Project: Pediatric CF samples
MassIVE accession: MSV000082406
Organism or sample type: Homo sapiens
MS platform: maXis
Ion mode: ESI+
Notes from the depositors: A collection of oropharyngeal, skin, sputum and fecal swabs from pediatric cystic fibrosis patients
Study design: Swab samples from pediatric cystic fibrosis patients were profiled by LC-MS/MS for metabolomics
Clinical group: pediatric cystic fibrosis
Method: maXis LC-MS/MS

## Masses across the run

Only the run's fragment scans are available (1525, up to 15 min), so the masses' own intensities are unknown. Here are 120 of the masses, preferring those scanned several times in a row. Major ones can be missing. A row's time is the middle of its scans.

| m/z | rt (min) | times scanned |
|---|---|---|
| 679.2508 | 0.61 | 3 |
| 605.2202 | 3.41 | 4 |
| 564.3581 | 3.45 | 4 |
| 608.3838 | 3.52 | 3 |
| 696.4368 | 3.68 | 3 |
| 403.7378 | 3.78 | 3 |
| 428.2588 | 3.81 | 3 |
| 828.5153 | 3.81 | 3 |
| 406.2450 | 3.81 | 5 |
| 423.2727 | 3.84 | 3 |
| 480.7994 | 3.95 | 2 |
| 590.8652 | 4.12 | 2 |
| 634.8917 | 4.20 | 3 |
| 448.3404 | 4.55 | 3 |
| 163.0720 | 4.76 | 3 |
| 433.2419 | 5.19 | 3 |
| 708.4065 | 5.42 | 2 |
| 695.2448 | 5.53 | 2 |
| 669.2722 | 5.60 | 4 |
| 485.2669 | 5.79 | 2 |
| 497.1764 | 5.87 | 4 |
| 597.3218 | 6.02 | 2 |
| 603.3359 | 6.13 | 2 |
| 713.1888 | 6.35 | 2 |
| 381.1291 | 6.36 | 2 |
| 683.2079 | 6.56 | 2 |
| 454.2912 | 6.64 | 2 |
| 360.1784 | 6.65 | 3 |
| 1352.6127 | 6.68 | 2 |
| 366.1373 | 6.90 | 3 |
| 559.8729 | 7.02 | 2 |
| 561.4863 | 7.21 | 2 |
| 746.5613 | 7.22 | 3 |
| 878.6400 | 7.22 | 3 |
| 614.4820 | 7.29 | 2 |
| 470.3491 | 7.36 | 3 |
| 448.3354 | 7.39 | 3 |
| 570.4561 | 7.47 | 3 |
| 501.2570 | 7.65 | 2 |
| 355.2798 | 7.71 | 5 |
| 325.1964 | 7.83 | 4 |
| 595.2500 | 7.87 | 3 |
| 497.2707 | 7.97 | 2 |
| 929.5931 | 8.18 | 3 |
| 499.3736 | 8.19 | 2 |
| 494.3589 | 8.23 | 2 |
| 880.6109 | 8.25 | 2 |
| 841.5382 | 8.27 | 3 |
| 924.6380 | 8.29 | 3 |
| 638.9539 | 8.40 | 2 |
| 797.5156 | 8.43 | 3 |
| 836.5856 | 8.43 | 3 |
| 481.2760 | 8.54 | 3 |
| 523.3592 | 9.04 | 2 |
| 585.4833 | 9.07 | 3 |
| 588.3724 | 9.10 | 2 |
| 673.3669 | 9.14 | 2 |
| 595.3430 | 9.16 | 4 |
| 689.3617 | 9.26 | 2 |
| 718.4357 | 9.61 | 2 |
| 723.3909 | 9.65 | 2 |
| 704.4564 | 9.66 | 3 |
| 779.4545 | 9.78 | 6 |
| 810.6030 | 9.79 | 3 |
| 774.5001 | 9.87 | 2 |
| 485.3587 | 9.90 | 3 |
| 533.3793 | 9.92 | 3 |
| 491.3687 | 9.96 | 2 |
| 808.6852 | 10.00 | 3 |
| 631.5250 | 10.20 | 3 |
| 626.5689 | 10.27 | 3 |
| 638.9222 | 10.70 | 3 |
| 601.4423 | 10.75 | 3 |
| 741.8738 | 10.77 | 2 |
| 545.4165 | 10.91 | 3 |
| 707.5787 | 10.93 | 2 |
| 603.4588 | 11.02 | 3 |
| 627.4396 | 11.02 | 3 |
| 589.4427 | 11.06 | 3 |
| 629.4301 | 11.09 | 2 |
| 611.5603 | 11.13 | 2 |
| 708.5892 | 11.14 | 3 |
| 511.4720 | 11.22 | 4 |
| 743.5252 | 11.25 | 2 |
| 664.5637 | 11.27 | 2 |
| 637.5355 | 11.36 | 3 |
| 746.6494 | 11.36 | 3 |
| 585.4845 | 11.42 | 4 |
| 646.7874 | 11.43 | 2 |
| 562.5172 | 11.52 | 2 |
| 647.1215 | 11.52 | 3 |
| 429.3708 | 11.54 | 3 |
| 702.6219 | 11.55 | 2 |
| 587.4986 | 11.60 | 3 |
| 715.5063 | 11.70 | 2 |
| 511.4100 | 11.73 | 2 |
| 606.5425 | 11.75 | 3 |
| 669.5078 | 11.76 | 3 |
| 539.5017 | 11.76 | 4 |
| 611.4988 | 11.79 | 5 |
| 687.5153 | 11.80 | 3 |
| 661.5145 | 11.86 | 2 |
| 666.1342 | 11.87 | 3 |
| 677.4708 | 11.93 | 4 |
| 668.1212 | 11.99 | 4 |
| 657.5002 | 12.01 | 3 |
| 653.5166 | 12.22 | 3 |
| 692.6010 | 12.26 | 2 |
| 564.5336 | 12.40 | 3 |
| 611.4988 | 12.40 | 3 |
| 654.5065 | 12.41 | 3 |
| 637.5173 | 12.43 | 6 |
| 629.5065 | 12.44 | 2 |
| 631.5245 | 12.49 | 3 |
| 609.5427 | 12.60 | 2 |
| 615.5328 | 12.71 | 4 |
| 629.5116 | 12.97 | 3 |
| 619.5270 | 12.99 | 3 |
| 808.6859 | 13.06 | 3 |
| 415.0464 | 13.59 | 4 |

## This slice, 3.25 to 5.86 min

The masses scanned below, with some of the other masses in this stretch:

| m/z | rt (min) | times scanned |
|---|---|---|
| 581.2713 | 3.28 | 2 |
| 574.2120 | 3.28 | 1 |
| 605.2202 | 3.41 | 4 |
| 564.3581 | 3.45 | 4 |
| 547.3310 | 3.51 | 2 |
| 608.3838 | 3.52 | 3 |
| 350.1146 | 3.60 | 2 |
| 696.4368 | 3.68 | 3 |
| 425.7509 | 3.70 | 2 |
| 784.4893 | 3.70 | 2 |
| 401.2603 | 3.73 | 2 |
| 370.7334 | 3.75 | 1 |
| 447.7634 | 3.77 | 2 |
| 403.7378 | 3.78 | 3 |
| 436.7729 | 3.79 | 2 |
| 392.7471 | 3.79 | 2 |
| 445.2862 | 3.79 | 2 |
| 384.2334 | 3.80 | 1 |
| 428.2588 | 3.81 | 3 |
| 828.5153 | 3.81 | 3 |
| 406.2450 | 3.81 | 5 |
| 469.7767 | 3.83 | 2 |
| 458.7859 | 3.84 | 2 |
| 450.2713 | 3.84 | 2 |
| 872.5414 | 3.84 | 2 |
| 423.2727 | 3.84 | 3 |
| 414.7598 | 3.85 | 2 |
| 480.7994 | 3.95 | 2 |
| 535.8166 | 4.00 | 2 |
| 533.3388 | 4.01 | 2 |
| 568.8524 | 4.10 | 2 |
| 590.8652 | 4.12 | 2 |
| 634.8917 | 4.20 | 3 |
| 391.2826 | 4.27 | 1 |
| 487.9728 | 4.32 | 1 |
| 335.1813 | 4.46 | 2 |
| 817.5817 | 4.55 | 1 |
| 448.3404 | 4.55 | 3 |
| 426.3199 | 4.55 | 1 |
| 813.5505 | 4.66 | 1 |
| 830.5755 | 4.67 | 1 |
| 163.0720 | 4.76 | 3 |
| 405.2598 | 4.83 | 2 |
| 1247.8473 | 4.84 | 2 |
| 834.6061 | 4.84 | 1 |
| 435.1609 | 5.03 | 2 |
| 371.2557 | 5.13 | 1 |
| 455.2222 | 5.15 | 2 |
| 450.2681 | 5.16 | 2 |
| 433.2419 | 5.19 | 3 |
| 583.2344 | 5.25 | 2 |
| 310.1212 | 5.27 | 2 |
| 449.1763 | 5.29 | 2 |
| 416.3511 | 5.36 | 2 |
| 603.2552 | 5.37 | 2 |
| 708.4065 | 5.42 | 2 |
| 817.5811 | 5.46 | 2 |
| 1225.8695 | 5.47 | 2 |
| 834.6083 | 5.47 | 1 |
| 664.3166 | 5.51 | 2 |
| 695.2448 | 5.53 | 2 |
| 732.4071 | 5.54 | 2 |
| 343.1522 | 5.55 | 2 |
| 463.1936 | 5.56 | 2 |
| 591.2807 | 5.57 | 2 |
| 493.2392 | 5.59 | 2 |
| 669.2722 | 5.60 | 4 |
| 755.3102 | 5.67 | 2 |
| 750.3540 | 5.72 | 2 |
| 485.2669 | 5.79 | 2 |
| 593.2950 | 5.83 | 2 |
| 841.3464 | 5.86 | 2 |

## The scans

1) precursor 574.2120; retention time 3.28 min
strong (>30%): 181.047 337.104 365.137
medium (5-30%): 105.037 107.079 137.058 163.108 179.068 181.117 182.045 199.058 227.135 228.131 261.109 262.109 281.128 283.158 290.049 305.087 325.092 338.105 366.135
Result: Unknown.

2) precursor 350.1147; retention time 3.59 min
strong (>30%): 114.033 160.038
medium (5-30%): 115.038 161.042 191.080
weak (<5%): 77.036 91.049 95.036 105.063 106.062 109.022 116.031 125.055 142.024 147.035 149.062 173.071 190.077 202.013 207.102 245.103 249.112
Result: Ion C16H20N3O4S+, likely [M+H]+ of C16H19N3O4S; structure open. (p = 0.93).
Annotated peaks:
- 91.049 = C2H7N2O2+
- 149.062 = C6H13O2S+
- 160.038 = C9H6NO2+
- 191.080 = C10H11N2O2+
- 207.102 = C12H15O3+

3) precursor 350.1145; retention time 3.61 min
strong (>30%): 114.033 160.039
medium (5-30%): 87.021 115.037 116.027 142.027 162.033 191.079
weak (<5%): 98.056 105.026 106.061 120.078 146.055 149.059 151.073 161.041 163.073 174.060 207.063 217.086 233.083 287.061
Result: Ion C16H20N3O4S+, likely [M+H]+ of C16H19N3O4S; structure open. (p = 0.93).
Annotated peaks:
- 116.027 = C3H6N3S+
- 160.039 = C9H6NO2+

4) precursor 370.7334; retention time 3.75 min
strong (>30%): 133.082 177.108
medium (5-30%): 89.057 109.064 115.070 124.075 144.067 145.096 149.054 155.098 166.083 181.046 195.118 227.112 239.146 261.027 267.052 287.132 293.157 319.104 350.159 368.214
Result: Low-mass fragments fit 145.096 C6H13N2O2+, 124.075 C7H10NO+, 109.064 C7H9O+.

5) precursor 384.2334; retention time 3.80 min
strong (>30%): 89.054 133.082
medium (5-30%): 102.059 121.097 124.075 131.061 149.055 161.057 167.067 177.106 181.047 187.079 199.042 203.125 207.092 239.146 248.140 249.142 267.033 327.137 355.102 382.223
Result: Low-mass fragments fit 121.097 C4H13N2O2+.

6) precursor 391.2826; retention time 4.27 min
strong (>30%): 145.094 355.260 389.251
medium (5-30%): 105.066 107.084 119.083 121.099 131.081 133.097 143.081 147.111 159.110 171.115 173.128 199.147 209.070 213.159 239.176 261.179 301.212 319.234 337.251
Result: The ion is C24H39O4+. Some main peaks are unassigned, so the spectrum may be mixed.

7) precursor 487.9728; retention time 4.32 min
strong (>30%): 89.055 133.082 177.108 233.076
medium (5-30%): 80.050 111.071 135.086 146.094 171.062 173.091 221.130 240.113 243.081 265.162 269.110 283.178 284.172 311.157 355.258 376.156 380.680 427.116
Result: Low-mass fragments fit 173.091 C7H13N2O3+, 80.050 C5H6N+.

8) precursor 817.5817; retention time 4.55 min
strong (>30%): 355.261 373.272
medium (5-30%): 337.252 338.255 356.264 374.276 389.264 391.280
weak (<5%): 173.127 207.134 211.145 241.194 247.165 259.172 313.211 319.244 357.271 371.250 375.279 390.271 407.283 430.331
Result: The ion is C48H81O10+. (p = 1.00). Class: Steroids and steroid derivatives.
Annotated peaks:
- 337.252 = C24H33O+
- 355.261 = C24H35O2+
- 373.272 = C24H37O3+

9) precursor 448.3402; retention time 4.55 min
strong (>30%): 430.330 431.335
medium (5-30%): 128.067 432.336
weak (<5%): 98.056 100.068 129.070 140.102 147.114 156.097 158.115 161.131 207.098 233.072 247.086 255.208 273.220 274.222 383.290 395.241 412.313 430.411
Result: Tentative composition C27H46NO4+. Another ion of the same compound would help confirm this. (p = 0.66).
Annotated peaks:
- 430.330 = C27H44NO3+ (loss of H2O)

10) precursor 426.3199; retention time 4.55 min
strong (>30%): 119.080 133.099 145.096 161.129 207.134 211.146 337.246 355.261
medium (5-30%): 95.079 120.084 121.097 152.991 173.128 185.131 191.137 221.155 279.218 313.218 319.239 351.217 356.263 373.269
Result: Likely cholic acid, CC(CCC(=O)O)C1CCC2C3C(O)CC4CC(O)CCC4(C)C3CC(O)C12C or a close isomer (C24H40O5, [M+NH4]+). Some main peaks are unassigned, so the spectrum may be mixed.

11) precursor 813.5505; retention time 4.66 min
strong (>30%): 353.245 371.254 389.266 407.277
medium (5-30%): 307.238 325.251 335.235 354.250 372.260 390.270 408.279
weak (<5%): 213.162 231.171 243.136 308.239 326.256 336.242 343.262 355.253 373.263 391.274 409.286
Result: The ion is C48H77O10+. (p = 1.00).
Annotated peaks:
- 325.251 = C23H33O+
- 335.235 = C24H31O+
- 353.245 = C24H33O2+
- 389.266 = C24H37O4+
- 407.277 = C24H39O5+

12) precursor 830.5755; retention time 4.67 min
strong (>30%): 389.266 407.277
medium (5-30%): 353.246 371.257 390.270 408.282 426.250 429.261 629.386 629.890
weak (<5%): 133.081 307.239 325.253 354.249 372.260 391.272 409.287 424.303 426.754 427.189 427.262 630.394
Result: Tentatively 3-alpha-7-beta-12-keto, CC(CCC(=O)O)C1CCC2C3C(O)CC4CC(O)CCC4(C)C3CC(=O)C12C (C24H38O5, [2M+NH4]+). Another ion of the same compound would help confirm this. (p = 0.61).
Annotated peaks:
- 353.246 = C24H33O2+
- 371.257 = C24H35O3+
- 389.266 = C24H37O4+
- 407.277 = C24H39O5+
- 427.189 = C28H27O4+
- 429.261 = C26H37O5+

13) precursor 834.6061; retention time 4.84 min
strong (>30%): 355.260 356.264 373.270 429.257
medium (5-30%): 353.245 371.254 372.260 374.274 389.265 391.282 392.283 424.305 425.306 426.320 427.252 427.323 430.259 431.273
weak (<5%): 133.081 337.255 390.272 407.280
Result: The ion is C48H84NO10+.

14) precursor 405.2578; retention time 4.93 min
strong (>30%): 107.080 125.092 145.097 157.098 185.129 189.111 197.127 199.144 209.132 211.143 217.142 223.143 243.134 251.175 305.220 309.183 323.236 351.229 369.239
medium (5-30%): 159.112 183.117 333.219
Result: Low-mass fragments fit 145.097 C6H13N2O2+.

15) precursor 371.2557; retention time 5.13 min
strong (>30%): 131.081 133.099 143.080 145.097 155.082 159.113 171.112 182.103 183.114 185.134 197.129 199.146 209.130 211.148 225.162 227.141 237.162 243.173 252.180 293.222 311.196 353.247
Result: Tentative composition C24H35O3+. Another ion of the same compound would help confirm this. Some main peaks are unassigned, so the spectrum may be mixed.

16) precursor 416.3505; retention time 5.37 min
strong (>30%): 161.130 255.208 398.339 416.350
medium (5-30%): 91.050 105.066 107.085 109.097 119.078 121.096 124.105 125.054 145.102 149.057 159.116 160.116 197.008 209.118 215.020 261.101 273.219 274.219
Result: The ion is C27H46NO2+.

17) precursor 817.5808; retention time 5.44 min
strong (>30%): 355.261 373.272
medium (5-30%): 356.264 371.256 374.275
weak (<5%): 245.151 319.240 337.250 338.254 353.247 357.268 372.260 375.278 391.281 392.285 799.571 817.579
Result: The ion is C48H81O10+. (p = 1.00).
Annotated peaks:
- 355.261 = C24H35O2+
- 371.256 = C24H35O3+
- 373.272 = C24H37O3+
- 391.281 = C24H39O4+
- 817.579 = precursor

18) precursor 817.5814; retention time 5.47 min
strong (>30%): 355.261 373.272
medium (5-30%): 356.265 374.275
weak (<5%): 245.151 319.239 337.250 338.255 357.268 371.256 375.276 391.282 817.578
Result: The ion is C48H81O10+. (p = 1.00).
Annotated peaks:
- 355.261 = C24H35O2+
- 373.272 = C24H37O3+
- 817.578 = precursor

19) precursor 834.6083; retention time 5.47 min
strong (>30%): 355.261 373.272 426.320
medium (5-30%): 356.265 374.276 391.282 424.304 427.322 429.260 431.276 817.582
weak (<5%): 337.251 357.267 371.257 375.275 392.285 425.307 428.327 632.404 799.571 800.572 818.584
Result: The ion is C48H84NO10+. (p = 0.97).
Annotated peaks:
- 355.261 = C24H35O2+
- 371.257 = C24H35O3+
- 373.272 = C24H37O3+
- 391.282 = C24H39O4+
- 424.304 = C24H42NO5+
- 426.320 = C24H44NO5+
- 431.276 = C26H39O5+
- 817.582 = C48H81O10+ (loss of NH3)

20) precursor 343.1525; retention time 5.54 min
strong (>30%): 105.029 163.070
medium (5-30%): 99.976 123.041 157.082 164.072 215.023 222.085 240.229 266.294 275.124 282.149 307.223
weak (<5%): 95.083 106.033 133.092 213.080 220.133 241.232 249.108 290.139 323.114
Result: Tentative composition C20H23O5+. Some main peaks are unassigned, so the spectrum may be mixed.

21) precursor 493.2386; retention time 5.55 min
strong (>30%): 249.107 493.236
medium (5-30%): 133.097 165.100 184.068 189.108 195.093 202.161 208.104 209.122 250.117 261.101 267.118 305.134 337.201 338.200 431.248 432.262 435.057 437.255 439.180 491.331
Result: Low-mass fragments fit 133.097 C5H13N2O2+.

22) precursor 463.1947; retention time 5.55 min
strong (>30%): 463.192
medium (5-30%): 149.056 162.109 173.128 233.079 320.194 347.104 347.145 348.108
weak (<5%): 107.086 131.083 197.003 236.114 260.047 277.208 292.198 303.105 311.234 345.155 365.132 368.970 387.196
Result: Low-mass fragments fit 107.086 C8H11+.

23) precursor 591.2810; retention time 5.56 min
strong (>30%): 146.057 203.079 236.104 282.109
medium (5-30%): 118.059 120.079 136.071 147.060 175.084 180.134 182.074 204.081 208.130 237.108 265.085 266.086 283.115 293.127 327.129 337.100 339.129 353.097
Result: Tentative composition C32H39N4O7+. (p = 0.54).
Annotated peaks:
- 136.071 = C3H10N3O3+
- 180.134 = C6H18N3O3+
- 265.085 = C17H13O3+
- 293.127 = C18H17N2O2+
- 327.129 = C13H19N4O6+
- 339.129 = C14H19N4O6+

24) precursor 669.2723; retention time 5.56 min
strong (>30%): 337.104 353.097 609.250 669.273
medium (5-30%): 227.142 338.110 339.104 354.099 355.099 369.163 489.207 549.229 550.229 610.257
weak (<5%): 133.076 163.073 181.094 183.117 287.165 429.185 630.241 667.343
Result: Tentative composition C30H46NaO15+. (p = 0.69).
Annotated peaks:
- 163.073 = C8H12NaO2+
- 227.142 = C16H19O+
- 339.104 = C14H20NaO8+
- 489.207 = C24H34NaO9+
- 609.250 = C28H42NaO13+ (loss of C2H4O2)
- 669.273 = precursor

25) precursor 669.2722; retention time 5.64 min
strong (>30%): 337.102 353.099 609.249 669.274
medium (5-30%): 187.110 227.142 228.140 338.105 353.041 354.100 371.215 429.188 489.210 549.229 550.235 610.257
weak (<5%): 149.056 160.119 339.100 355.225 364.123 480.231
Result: Tentative composition C30H46NaO15+. (p = 0.69).
Annotated peaks:
- 187.110 = C11H16NaO+
- 227.142 = C16H19O+
- 429.188 = C22H30NaO7+
- 489.210 = C24H34NaO9+
- 609.249 = C28H42NaO13+ (loss of C2H4O2)
- 669.274 = precursor

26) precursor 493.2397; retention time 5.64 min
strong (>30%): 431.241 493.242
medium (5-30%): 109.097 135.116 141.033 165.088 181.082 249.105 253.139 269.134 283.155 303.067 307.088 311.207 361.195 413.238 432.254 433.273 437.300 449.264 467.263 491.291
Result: Low-mass fragments fit 135.116 C10H15+.

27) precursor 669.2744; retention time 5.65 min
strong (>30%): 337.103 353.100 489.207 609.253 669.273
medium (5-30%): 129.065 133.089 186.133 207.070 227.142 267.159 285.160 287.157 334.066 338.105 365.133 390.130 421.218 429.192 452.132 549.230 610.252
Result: Tentative composition C30H46NaO15+. This scan alone may not settle the call. (p = 0.71).
Annotated peaks:
- 227.142 = C16H19O+
- 267.159 = C15H23O4+
- 421.218 = C21H34NaO7+
- 489.207 = C24H34NaO9+
- 669.273 = precursor

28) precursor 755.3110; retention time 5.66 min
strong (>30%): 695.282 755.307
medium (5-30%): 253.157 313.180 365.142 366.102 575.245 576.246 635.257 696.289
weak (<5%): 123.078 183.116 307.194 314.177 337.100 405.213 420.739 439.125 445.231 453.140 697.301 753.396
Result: Tentative composition C34H52NaO17+. This scan alone may not settle the call.

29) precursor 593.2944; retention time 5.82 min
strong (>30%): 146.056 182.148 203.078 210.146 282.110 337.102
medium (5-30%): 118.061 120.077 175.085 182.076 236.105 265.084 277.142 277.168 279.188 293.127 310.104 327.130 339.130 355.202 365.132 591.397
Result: Tentative composition C32H41N4O7+. (p = 0.87).
Annotated peaks:
- 118.061 = C3H8N3O2+
- 120.077 = C3H10N3O2+
- 146.056 = C4H8N3O3+
- 182.076 = C4H12N3O5+
- 210.146 = C10H18N4O+•
- 265.084 = C15H11N3O2+•
- 277.142 = C16H21O4+
- 277.168 = C19H21N2+
- 293.127 = C18H17N2O2+
- 337.102 = C15H17N2O7+
- 355.202 = C21H27N2O3+
- 365.132 = C17H21N2O7+

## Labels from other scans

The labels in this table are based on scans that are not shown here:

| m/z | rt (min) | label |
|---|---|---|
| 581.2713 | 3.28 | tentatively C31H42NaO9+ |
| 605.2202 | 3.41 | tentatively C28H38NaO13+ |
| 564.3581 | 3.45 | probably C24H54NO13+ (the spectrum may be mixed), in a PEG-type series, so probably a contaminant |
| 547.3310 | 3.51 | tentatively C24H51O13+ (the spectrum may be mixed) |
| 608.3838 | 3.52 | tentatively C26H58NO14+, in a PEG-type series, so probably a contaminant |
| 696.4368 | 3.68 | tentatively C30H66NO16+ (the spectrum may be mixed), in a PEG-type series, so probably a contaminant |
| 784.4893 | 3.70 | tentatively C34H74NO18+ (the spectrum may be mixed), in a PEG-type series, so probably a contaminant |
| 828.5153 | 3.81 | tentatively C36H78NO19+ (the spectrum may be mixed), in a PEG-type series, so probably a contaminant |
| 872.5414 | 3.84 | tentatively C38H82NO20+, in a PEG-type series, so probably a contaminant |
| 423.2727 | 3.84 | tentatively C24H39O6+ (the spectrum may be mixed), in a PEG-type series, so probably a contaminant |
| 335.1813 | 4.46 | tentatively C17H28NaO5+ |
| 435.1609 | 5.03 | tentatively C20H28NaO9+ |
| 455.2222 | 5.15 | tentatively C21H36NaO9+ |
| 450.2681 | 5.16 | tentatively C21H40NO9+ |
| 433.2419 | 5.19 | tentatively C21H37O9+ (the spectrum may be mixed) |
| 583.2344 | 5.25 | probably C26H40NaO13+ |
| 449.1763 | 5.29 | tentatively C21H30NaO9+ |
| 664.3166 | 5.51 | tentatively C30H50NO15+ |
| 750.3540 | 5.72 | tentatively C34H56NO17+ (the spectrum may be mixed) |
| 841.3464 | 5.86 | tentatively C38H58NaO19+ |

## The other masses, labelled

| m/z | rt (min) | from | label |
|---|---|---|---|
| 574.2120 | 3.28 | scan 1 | unknown |
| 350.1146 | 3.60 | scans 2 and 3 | probably C16H19N3O4S [M+H]+ |
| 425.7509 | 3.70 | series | probably an ethoxylated polymer, in a series 44.026 Da apart in neutral mass |
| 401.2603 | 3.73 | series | probably an ethoxylated polymer, in a series 44.026 Da apart in neutral mass |
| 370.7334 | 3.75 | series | probably an ethoxylated polymer, in a series 44.026 Da apart in neutral mass |
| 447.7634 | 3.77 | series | probably an ethoxylated polymer, in a series 44.026 Da apart in neutral mass |
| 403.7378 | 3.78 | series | probably an ethoxylated polymer, in a series 44.026 Da apart in neutral mass |
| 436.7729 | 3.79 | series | probably an ethoxylated polymer, in a series 44.026 Da apart in neutral mass |
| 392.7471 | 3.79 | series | probably an ethoxylated polymer, in a series 44.026 Da apart in neutral mass |
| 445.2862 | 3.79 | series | probably an ethoxylated polymer, in a series 44.026 Da apart in neutral mass |
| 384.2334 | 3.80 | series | probably an ethoxylated polymer, in a series 44.026 Da apart in neutral mass |
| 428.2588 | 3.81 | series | probably an ethoxylated polymer, in a series 44.026 Da apart in neutral mass |
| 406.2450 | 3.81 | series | probably an ethoxylated polymer, in a series 44.026 Da apart in neutral mass |
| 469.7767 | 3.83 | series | probably an ethoxylated polymer, in a series 44.026 Da apart in neutral mass |
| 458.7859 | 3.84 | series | probably an ethoxylated polymer, in a series 44.026 Da apart in neutral mass |
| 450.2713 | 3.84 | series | probably an ethoxylated polymer, in a series 44.026 Da apart in neutral mass |
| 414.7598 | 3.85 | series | probably an ethoxylated polymer, in a series 44.026 Da apart in neutral mass |
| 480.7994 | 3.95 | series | probably an ethoxylated polymer, in a series 44.026 Da apart in neutral mass |
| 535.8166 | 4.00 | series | probably an ethoxylated polymer, in a series 44.026 Da apart in neutral mass |
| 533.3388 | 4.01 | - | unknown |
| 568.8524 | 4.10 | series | probably an ethoxylated polymer, in a series 44.026 Da apart in neutral mass |
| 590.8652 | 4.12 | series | probably an ethoxylated polymer, in a series 44.026 Da apart in neutral mass |
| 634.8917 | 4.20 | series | probably an ethoxylated polymer, in a series 44.026 Da apart in neutral mass |
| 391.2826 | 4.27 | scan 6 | probably C24H39O4+ (the spectrum may be mixed) |
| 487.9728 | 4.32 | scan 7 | unknown |
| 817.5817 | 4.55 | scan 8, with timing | probably [2M+H]+ of the molecule that gives 426.3199 (likely cholic acid or an isomer) |
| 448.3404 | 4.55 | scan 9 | tentatively C27H46NO4+ |
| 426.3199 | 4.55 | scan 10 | likely cholic acid or an isomer, C24H40O5 [M+NH4]+ (the spectrum may be mixed) |
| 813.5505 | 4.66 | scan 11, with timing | probably [2M+H]+ of the molecule that gives 830.5755 (tentatively 3-alpha-7-beta-12-keto) |
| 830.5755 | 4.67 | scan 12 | tentatively 3-alpha-7-beta-12-keto, C24H38O5 [2M+NH4]+ |
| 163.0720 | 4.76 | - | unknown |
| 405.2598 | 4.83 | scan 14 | unknown |
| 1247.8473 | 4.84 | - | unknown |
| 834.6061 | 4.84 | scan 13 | probably C48H84NO10+ |
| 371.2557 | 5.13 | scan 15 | tentatively C24H35O3+ (the spectrum may be mixed) |
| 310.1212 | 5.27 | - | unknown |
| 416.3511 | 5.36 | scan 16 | probably C27H46NO2+ |
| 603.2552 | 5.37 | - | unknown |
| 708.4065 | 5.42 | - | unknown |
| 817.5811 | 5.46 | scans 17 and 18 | C48H81O10+ |
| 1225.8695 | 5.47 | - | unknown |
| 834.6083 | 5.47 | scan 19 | C48H84NO10+ |
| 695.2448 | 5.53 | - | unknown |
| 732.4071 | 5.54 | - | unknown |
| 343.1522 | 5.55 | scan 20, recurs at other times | tentatively C20H23O5+ (the spectrum may be mixed) (perhaps background, or a peak's tail) |
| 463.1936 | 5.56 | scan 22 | unknown |
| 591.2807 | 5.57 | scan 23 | tentatively C32H39N4O7+ |
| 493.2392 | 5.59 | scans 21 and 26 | unknown |
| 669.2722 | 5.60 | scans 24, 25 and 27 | tentatively C30H46NaO15+ |
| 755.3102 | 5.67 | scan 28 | tentatively C34H52NaO17+ |
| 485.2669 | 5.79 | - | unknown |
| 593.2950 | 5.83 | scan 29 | tentatively C32H41N4O7+ |

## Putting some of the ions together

- At 4.55 min, 2 masses probably come from one molecule, likely cholic acid or an isomer (C24H40O5): 426.3199 [M+NH4]+ and 817.5817 [2M+H]+.
- At 4.67 min, 2 masses probably come from one molecule, tentatively 3-alpha-7-beta-12-keto (C24H38O5): 830.5755 [2M+NH4]+ and 813.5505 [2M+H]+.